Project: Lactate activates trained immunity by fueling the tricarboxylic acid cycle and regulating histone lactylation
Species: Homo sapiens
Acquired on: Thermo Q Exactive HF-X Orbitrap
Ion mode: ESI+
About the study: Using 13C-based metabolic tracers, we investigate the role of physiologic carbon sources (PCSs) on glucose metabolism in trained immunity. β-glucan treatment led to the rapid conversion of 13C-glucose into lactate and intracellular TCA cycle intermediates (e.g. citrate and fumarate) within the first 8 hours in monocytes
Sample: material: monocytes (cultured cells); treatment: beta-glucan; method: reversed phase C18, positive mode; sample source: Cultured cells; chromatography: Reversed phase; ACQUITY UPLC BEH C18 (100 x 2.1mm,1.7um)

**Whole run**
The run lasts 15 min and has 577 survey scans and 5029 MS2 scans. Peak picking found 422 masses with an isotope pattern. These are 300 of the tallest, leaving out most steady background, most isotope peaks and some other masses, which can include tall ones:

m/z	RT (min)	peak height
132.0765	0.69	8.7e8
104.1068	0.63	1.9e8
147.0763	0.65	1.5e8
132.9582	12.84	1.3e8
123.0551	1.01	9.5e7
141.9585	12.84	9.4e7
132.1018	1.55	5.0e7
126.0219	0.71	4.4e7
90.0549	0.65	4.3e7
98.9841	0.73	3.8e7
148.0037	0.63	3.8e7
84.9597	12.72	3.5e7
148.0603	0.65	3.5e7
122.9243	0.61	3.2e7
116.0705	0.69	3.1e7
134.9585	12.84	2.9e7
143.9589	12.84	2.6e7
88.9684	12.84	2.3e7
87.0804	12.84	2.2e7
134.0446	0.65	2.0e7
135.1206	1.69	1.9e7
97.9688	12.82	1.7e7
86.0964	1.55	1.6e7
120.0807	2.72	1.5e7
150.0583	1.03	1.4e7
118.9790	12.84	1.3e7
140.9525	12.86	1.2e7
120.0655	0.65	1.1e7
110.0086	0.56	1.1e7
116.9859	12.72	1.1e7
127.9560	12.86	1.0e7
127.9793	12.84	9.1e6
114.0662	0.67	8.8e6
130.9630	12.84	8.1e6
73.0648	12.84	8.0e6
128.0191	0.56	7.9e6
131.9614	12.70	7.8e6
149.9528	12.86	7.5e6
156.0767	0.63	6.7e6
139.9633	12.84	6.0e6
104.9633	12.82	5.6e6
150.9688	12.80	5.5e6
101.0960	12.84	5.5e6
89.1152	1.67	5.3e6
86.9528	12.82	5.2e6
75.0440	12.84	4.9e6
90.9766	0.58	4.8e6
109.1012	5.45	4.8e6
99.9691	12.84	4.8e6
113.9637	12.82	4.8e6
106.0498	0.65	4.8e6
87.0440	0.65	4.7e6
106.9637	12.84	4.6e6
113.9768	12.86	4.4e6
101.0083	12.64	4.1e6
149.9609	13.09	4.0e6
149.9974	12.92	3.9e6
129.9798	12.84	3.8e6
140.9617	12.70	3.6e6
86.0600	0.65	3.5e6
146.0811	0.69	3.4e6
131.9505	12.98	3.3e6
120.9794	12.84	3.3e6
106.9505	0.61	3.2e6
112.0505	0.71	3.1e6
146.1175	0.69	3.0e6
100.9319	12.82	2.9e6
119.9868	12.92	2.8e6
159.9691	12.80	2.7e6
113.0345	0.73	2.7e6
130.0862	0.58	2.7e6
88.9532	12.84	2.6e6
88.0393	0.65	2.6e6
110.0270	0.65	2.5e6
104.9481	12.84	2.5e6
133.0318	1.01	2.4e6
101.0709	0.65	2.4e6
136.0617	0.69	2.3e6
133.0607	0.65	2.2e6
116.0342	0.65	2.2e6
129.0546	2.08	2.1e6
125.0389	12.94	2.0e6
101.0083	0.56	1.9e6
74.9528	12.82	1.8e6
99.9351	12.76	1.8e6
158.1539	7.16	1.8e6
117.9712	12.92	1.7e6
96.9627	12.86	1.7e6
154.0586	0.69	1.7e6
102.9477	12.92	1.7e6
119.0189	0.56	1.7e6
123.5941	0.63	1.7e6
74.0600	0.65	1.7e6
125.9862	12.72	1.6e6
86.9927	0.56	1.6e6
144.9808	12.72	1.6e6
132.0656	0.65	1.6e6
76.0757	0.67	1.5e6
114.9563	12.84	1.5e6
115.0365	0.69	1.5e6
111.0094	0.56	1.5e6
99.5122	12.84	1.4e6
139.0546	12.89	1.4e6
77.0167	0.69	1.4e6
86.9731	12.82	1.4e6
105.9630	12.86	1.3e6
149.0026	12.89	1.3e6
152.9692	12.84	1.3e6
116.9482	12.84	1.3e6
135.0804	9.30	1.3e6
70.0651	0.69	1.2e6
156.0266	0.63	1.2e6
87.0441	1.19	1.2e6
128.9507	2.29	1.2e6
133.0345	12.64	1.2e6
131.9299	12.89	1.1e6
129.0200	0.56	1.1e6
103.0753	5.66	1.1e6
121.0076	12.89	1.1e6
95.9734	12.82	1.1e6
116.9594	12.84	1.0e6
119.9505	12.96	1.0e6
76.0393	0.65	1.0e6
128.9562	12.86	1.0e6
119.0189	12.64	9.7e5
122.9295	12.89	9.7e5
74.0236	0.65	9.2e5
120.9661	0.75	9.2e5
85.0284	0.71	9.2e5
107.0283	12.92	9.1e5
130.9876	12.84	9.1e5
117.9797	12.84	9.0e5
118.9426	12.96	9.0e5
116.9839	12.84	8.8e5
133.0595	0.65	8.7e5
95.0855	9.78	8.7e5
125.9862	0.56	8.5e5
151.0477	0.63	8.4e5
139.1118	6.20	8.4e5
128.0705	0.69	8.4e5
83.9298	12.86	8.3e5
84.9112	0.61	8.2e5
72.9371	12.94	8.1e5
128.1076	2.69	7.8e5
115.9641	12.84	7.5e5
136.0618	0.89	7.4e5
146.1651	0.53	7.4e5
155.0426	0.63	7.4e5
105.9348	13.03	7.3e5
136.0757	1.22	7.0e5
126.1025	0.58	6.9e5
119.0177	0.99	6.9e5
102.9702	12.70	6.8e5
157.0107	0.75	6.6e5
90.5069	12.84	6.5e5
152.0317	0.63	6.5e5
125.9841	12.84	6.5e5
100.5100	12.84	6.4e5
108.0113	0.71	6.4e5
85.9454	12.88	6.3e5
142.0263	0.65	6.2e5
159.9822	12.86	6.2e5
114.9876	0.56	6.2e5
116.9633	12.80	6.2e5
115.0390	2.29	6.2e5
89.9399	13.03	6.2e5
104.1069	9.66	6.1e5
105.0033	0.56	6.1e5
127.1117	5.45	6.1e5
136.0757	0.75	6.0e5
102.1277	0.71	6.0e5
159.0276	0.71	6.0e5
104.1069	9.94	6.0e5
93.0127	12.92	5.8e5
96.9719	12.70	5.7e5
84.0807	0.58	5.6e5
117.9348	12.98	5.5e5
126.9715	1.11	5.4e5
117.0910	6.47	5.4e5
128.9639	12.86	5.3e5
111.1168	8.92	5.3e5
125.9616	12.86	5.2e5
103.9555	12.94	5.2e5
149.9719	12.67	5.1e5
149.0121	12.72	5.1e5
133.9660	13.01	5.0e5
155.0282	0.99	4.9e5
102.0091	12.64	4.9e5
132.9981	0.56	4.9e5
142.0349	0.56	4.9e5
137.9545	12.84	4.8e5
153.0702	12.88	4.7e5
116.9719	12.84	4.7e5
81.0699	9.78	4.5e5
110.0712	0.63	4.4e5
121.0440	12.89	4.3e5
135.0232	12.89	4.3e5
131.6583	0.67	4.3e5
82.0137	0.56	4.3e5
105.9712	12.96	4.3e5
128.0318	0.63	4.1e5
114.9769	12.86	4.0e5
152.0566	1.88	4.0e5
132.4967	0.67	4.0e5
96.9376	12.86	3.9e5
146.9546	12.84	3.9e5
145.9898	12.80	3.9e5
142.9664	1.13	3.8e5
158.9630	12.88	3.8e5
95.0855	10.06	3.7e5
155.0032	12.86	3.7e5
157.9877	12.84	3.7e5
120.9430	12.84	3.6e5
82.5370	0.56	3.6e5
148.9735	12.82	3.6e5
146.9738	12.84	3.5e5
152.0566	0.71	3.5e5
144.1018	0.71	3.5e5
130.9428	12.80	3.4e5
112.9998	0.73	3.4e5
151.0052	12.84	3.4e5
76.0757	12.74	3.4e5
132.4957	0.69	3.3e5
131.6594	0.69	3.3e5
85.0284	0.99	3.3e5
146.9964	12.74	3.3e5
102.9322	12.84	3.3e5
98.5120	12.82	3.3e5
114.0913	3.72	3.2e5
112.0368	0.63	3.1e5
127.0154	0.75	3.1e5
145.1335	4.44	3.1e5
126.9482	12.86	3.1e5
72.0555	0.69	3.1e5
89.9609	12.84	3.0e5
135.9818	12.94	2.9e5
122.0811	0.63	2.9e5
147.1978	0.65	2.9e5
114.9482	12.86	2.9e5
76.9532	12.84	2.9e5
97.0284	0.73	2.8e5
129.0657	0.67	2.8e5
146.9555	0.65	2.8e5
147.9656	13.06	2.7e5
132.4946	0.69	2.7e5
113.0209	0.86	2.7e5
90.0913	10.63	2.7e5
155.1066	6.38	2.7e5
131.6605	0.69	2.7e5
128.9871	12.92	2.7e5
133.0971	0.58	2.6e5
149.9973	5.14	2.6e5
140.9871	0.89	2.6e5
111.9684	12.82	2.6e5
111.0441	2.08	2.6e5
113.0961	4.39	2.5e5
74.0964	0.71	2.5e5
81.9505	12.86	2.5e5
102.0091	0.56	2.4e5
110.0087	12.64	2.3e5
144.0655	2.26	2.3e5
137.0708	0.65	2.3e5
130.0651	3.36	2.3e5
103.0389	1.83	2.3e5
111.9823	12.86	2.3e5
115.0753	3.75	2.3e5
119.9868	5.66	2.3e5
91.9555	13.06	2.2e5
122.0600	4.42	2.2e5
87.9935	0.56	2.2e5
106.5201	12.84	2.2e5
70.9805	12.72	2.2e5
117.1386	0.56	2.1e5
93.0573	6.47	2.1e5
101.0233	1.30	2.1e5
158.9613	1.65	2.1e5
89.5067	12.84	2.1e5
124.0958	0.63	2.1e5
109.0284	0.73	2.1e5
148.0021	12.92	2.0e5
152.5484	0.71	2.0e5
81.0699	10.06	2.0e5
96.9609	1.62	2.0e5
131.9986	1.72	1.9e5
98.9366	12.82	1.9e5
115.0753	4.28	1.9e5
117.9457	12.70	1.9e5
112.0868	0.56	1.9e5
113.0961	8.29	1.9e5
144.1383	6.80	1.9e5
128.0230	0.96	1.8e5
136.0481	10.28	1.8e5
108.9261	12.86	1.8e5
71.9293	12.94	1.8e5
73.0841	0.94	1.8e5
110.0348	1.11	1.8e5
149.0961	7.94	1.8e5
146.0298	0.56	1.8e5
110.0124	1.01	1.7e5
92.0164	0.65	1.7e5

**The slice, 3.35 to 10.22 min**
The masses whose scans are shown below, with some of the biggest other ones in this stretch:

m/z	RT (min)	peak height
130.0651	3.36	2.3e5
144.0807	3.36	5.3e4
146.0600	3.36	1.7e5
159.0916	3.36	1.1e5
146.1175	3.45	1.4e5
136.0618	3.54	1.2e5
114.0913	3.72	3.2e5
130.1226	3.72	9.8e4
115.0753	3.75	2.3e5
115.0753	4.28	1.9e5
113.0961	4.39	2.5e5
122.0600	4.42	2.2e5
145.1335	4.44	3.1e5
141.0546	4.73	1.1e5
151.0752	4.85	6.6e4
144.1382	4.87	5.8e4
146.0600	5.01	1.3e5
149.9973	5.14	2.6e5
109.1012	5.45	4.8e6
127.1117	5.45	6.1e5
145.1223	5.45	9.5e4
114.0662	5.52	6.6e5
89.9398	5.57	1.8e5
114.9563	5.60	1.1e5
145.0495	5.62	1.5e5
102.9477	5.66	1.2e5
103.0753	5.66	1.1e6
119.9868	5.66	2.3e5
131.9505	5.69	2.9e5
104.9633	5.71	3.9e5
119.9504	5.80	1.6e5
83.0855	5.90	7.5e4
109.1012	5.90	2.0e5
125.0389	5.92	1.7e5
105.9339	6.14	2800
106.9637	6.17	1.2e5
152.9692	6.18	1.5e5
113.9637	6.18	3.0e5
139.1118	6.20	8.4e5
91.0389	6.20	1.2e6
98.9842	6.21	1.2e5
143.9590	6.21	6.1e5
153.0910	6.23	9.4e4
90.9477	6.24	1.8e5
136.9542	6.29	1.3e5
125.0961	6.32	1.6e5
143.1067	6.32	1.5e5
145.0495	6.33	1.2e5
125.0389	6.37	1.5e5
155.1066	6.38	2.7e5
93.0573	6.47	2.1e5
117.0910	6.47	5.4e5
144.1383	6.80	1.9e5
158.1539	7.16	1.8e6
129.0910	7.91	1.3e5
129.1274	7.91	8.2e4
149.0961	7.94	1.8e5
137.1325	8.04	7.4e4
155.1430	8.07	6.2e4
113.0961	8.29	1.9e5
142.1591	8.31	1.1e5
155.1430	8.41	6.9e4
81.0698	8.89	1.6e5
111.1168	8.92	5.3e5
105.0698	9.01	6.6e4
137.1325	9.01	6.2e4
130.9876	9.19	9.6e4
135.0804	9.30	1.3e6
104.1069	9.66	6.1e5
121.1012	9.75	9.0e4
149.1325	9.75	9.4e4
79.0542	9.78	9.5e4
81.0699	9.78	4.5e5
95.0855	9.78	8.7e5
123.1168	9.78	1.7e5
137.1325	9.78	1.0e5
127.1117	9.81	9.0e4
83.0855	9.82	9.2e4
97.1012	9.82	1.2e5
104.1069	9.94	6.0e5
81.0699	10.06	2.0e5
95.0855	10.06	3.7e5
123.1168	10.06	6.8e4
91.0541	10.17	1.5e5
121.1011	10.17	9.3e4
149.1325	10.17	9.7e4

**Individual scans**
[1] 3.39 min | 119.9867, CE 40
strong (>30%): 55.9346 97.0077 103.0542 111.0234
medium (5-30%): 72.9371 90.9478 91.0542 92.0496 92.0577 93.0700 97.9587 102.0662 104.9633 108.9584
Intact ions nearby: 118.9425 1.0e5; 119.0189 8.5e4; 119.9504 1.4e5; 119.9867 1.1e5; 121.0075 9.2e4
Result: Reads as inorganic or metal-containing ion. The spectrum may be mixed.

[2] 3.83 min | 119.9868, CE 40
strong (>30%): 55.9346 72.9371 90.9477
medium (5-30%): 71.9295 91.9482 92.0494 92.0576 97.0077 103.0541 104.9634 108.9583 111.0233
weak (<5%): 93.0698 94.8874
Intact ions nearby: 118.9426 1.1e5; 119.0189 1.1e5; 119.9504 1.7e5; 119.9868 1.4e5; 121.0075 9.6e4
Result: Reads as inorganic or metal-containing ion. The spectrum may be mixed.

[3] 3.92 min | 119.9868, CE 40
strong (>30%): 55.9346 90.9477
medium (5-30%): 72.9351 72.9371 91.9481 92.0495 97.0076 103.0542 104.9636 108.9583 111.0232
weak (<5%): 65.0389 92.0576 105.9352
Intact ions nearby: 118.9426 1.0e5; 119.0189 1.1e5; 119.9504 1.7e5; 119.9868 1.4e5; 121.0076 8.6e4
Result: Reads as inorganic or metal-containing ion. The spectrum may be mixed.

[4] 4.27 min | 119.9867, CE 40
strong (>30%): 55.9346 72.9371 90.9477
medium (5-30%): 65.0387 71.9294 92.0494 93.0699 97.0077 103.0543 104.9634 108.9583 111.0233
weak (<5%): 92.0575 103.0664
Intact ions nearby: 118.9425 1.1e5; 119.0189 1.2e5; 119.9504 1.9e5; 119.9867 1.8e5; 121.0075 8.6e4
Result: Reads as inorganic or metal-containing ion. The spectrum may be mixed.

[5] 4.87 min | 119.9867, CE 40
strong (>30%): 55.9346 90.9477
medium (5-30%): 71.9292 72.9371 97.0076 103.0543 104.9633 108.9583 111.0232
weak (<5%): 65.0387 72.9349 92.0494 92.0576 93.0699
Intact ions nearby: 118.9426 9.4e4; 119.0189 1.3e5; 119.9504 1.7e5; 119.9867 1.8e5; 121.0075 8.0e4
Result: Reads as inorganic or metal-containing ion. The spectrum may be mixed.

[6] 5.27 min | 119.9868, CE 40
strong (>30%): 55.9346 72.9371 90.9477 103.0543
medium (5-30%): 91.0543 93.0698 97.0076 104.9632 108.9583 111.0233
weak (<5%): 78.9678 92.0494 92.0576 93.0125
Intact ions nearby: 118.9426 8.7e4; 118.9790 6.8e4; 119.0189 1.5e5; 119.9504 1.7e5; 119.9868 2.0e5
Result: Reads as inorganic or metal-containing ion. The spectrum may be mixed.

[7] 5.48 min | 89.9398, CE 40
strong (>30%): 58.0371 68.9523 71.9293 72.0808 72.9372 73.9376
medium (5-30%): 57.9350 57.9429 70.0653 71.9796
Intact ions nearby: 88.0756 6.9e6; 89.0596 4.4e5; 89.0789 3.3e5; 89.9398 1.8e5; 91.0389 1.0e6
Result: Reads as inorganic or metal-containing ion.

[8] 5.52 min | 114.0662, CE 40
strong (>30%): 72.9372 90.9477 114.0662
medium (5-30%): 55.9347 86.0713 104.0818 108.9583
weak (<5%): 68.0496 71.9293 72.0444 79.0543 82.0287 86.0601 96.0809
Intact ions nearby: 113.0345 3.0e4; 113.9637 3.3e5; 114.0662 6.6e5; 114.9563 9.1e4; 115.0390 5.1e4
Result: Tentative composition C4H8N3O+. The call may need more than this one scan. Much of the strong signal is not assigned to this ion.

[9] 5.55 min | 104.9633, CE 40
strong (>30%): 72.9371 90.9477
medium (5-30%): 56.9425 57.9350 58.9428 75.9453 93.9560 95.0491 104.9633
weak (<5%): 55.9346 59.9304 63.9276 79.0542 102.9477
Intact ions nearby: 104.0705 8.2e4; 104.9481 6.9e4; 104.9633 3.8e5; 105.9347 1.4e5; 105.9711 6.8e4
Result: Reads as inorganic or metal-containing ion.

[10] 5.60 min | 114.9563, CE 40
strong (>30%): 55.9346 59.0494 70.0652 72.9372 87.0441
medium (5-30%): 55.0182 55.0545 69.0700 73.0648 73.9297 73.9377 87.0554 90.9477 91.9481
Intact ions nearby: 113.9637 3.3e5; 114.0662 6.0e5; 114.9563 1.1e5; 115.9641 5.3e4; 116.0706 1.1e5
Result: No confident match or formula. The spectrum may be mixed.

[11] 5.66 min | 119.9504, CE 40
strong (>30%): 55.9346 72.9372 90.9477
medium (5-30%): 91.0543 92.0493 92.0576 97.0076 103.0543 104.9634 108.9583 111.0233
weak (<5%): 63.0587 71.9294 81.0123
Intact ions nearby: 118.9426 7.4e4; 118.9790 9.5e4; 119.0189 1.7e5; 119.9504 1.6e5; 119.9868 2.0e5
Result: Reads as inorganic or metal-containing ion. The spectrum may be mixed.

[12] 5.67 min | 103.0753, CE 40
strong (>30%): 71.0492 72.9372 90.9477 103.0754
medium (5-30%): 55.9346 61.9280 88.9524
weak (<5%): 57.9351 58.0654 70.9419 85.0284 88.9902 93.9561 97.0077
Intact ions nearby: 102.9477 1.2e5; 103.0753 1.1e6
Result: Likely formula C5H10O2 ([M+H]+, ion C5H11O2+). Much of the strong signal is not assigned to this ion.

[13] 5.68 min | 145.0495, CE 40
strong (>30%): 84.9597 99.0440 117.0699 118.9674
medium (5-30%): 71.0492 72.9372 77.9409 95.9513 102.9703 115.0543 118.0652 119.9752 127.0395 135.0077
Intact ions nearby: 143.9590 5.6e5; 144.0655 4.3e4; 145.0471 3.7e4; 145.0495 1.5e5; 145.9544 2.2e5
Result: Tentative composition C6H9O4+. Much of the strong signal is not assigned to this ion. The spectrum may be mixed.

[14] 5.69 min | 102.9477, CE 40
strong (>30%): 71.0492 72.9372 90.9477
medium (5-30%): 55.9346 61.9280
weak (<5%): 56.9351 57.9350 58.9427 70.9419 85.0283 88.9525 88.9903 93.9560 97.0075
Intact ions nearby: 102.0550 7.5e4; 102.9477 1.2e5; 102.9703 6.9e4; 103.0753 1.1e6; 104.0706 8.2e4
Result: Reads as inorganic or metal-containing ion. The spectrum may be mixed.

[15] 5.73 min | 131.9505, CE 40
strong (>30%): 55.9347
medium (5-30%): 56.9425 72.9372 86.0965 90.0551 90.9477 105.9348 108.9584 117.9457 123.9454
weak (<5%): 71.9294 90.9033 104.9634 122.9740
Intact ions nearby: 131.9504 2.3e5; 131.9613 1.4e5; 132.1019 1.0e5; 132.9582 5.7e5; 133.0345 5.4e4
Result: Reads as inorganic or metal-containing ion. The spectrum may be mixed.

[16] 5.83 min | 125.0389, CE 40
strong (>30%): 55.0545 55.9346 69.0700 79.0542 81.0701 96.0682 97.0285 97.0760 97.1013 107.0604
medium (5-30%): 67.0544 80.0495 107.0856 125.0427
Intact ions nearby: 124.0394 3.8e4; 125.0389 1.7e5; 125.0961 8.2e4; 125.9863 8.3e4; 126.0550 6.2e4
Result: No confident match or formula.

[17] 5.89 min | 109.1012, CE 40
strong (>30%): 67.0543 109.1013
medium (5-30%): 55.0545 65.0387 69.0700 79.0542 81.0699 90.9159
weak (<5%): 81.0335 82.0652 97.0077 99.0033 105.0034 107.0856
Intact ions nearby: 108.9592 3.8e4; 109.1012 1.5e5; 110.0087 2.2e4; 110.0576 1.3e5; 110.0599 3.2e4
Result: Ion formula C8H13+; adduct and structure open.
Peak formulas, by exact mass:
  55.0545 C4H7+ (loss of C4H6)
  65.0387 C5H5+ (loss of C3H8)
  67.0543 C5H7+ (loss of C3H6)
  69.0700 C5H9+ (loss of C3H4)
  79.0542 C6H7+ (loss of C2H6)
  81.0699 C6H9+ (loss of C2H4)
  109.1013 C8H13+ (precursor)

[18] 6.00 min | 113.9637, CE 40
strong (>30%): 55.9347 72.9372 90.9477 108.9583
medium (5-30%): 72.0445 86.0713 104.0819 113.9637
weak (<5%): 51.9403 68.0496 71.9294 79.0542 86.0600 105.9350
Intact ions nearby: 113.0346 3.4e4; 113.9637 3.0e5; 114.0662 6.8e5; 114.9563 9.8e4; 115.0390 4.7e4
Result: Reads as inorganic or metal-containing ion. The spectrum may be mixed.

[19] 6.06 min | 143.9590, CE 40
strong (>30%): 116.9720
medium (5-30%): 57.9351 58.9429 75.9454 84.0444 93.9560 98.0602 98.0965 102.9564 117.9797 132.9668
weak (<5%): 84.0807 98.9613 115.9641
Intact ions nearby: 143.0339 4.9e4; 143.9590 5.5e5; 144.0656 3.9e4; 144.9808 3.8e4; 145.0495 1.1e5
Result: Reads as inorganic or metal-containing ion.

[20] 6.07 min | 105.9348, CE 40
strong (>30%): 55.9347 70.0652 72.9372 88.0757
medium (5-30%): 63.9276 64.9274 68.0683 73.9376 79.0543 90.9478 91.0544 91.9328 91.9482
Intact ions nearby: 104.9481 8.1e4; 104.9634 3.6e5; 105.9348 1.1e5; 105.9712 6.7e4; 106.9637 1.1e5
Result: Reads as inorganic or metal-containing ion.

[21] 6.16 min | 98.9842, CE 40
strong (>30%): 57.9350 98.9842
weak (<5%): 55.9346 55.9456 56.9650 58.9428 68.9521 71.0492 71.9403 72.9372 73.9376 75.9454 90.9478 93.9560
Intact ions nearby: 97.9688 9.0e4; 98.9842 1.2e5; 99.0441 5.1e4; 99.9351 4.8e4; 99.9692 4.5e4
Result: Reads as inorganic or metal-containing ion. The spectrum may be mixed.

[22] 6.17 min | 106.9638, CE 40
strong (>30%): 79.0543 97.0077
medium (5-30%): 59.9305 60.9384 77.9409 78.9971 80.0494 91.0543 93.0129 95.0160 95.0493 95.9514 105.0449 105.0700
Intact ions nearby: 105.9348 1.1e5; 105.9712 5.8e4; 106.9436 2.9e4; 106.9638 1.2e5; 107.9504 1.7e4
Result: Unknown.

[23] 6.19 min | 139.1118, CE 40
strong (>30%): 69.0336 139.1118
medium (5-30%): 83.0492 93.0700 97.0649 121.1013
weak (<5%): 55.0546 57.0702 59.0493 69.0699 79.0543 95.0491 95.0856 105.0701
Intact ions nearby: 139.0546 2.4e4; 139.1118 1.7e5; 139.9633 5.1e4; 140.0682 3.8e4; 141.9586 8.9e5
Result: [M+H]+ of Isophorone (C9H14O); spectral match. CC1=CC(=O)CC(C)(C)C1. Class: Organooxygen compounds.
Peak formulas, by exact mass:
  55.0546 C4H7+ (loss of C5H8O)
  69.0336 C4H5O+ (loss of C5H10)
  79.0543 C6H7+ (loss of C3H8O)
  83.0492 C5H7O+ (loss of C4H8)
  93.0700 C7H9+ (loss of C2H6O)
  95.0856 C7H11+ (loss of C2H4O)
  97.0649 C6H9O+ (loss of C3H6)
  105.0701 C8H9+
  121.1013 C9H13+ (loss of H2O)
  139.1118 C9H15O+ (precursor)

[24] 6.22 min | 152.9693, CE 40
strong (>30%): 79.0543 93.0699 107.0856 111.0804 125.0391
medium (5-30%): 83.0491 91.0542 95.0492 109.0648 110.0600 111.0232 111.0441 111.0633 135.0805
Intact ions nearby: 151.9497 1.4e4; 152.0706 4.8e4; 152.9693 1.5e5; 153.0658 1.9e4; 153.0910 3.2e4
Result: Unknown.

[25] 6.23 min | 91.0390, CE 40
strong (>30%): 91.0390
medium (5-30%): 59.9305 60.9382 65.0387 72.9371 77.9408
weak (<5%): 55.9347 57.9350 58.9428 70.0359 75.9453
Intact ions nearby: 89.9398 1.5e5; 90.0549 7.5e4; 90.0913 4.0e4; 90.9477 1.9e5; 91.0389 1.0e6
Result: Likely formula C3H6O3 ([M+H]+, ion C3H7O3+).

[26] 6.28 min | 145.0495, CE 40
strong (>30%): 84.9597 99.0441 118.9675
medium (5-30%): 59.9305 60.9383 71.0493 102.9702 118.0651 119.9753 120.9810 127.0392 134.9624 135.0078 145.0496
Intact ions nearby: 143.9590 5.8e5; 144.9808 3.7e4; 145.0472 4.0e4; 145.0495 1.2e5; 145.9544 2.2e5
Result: Ion formula C6H9O4+; adduct and structure open. Much of the strong signal is not assigned to this ion. The spectrum may be mixed.

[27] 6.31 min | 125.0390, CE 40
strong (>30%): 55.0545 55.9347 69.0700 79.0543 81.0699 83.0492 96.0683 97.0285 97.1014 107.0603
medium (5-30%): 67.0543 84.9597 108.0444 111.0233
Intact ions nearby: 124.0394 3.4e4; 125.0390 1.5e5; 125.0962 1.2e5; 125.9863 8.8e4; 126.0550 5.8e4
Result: No confident match or formula. The spectrum may be mixed.

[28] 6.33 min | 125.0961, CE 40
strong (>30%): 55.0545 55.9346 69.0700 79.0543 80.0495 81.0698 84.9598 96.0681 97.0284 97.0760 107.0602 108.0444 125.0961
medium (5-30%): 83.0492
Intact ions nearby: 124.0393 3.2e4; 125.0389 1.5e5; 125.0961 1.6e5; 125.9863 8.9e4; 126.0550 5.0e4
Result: Ion formula C8H13O+; adduct and structure open. The spectrum may be mixed.

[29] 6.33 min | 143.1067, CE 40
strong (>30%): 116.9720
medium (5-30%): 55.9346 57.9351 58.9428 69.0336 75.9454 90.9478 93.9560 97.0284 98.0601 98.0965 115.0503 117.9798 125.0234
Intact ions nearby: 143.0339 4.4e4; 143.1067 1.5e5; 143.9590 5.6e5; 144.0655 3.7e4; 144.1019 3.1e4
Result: Tentative composition C8H15O2+. Much of the strong signal is not assigned to this ion. The spectrum may be mixed.

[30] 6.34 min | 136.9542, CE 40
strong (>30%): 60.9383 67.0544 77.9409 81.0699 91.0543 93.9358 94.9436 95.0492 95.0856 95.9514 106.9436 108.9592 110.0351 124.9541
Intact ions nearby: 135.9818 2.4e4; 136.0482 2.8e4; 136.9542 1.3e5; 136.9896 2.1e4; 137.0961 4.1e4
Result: Reads as inorganic or metal-containing ion.

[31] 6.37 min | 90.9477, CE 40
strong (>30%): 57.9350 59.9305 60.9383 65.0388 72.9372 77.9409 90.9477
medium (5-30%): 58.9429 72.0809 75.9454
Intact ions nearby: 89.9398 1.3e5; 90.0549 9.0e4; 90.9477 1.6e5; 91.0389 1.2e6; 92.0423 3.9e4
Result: Reads as inorganic or metal-containing ion. The spectrum may be mixed.

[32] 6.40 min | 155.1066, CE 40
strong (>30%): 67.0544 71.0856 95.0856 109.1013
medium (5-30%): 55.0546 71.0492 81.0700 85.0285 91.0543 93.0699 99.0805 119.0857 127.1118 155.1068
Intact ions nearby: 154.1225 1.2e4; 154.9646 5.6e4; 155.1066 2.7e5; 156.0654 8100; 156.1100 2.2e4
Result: Ion formula C9H15O2+; adduct and structure open.
Ranked candidates:
  5-pentyl-3H-furan-2-one, CCCCCC1=CCC(=O)O1 as [M+H]+ (0.10)
  4-oxononanoic acid, CCCCCC(=O)CCC(=O)O as [M+H-H2O]+ (0.06)
  something else (0.84)
Peak formulas, by exact mass:
  55.0546 C4H7+
  67.0544 C5H7+ (loss of C4H8O2)
  71.0492 C4H7O+ (loss of C5H8O)
  71.0856 C5H11+ (loss of C4H4O2)
  81.0700 C6H9+ (loss of C3H6O2)
  85.0285 C4H5O2+ (loss of C5H10)
  91.0543 C7H7+
  93.0699 C7H9+ (loss of C2H6O2)
  95.0856 C7H11+ (loss of C2H4O2)
  99.0805 C6H11O+ (loss of C3H4O)
  109.1013 C8H13+ (loss of CH2O2)
  119.0857 C9H11+ (loss of 2 H2O)
  127.1118 C8H15O+ (loss of CO)
  155.1068 C9H15O2+ (precursor)

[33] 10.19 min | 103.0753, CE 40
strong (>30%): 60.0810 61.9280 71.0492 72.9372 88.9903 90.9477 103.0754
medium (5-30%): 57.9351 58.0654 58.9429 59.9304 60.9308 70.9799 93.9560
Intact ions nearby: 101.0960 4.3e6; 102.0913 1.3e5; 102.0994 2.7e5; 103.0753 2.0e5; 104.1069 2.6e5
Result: Likely formula C5H10O2 ([M+H]+, ion C5H11O2+). Much of the strong signal is not assigned to this ion. The spectrum may be mixed.

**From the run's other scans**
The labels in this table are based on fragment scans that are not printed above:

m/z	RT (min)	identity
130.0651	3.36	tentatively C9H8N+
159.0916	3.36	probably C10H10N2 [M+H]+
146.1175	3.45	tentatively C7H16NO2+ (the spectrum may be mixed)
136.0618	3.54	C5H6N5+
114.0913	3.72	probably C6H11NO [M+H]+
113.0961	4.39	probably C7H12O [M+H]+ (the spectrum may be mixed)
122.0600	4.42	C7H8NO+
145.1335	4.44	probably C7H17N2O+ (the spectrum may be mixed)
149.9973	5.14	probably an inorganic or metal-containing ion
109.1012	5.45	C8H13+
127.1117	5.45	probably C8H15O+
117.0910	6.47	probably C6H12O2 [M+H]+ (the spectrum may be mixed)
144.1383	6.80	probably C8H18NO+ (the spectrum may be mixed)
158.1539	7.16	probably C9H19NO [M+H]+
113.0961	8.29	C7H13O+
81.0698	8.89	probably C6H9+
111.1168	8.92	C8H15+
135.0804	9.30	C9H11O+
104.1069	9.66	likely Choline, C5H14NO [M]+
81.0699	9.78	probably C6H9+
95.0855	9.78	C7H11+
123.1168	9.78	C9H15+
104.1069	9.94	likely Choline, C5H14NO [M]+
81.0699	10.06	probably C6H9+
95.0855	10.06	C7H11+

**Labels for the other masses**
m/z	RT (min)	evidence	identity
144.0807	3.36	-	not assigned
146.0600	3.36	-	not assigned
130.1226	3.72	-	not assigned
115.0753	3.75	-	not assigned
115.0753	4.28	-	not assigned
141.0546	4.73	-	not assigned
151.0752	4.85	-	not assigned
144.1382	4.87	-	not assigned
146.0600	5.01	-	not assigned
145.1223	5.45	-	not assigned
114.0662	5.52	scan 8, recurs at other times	tentatively C4H8N3O+ (the spectrum may be mixed) (perhaps background, or a peak's tail)
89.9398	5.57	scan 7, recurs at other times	probably an inorganic or metal-containing ion (perhaps background, or a peak's tail)
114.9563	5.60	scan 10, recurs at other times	not assigned (perhaps background, or a peak's tail)
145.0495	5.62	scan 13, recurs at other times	tentatively C6H9O4+ (the spectrum may be mixed) (perhaps background, or a peak's tail)
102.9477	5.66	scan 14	probably an inorganic or metal-containing ion
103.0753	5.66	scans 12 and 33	probably C5H10O2 [M+H]+ (the spectrum may be mixed)
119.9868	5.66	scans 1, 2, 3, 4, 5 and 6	probably an inorganic or metal-containing ion
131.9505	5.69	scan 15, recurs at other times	probably an inorganic or metal-containing ion (perhaps background, or a peak's tail)
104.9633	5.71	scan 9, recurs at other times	probably an inorganic or metal-containing ion (perhaps background, or a peak's tail)
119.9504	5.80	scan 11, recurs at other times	probably an inorganic or metal-containing ion (perhaps background, or a peak's tail)
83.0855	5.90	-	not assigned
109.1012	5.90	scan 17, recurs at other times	C8H13+ (perhaps background, or a peak's tail)
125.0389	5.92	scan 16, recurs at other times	not assigned (perhaps background, or a peak's tail)
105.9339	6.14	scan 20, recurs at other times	probably an inorganic or metal-containing ion (perhaps background, or a peak's tail)
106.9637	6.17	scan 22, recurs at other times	not assigned (perhaps background, or a peak's tail)
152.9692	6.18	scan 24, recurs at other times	not assigned (perhaps background, or a peak's tail)
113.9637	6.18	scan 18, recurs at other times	probably an inorganic or metal-containing ion (perhaps background, or a peak's tail)
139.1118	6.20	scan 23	putatively Isophorone, C9H14O [M+H]+
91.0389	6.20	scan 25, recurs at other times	probably C3H6O3 [M+H]+ (perhaps background, or a peak's tail)
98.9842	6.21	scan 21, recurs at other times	probably an inorganic or metal-containing ion (perhaps background, or a peak's tail)
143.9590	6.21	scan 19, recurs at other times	probably an inorganic or metal-containing ion (perhaps background, or a peak's tail)
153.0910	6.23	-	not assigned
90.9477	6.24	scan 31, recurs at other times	probably an inorganic or metal-containing ion (perhaps background, or a peak's tail)
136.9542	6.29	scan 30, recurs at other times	probably an inorganic or metal-containing ion (perhaps background, or a peak's tail)
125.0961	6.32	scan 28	probably C8H13O+ (the spectrum may be mixed)
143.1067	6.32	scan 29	tentatively C8H15O2+ (the spectrum may be mixed)
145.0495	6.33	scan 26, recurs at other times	probably C6H9O4+ (the spectrum may be mixed) (perhaps background, or a peak's tail)
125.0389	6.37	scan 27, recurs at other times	not assigned (perhaps background, or a peak's tail)
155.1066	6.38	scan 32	C9H15O2+
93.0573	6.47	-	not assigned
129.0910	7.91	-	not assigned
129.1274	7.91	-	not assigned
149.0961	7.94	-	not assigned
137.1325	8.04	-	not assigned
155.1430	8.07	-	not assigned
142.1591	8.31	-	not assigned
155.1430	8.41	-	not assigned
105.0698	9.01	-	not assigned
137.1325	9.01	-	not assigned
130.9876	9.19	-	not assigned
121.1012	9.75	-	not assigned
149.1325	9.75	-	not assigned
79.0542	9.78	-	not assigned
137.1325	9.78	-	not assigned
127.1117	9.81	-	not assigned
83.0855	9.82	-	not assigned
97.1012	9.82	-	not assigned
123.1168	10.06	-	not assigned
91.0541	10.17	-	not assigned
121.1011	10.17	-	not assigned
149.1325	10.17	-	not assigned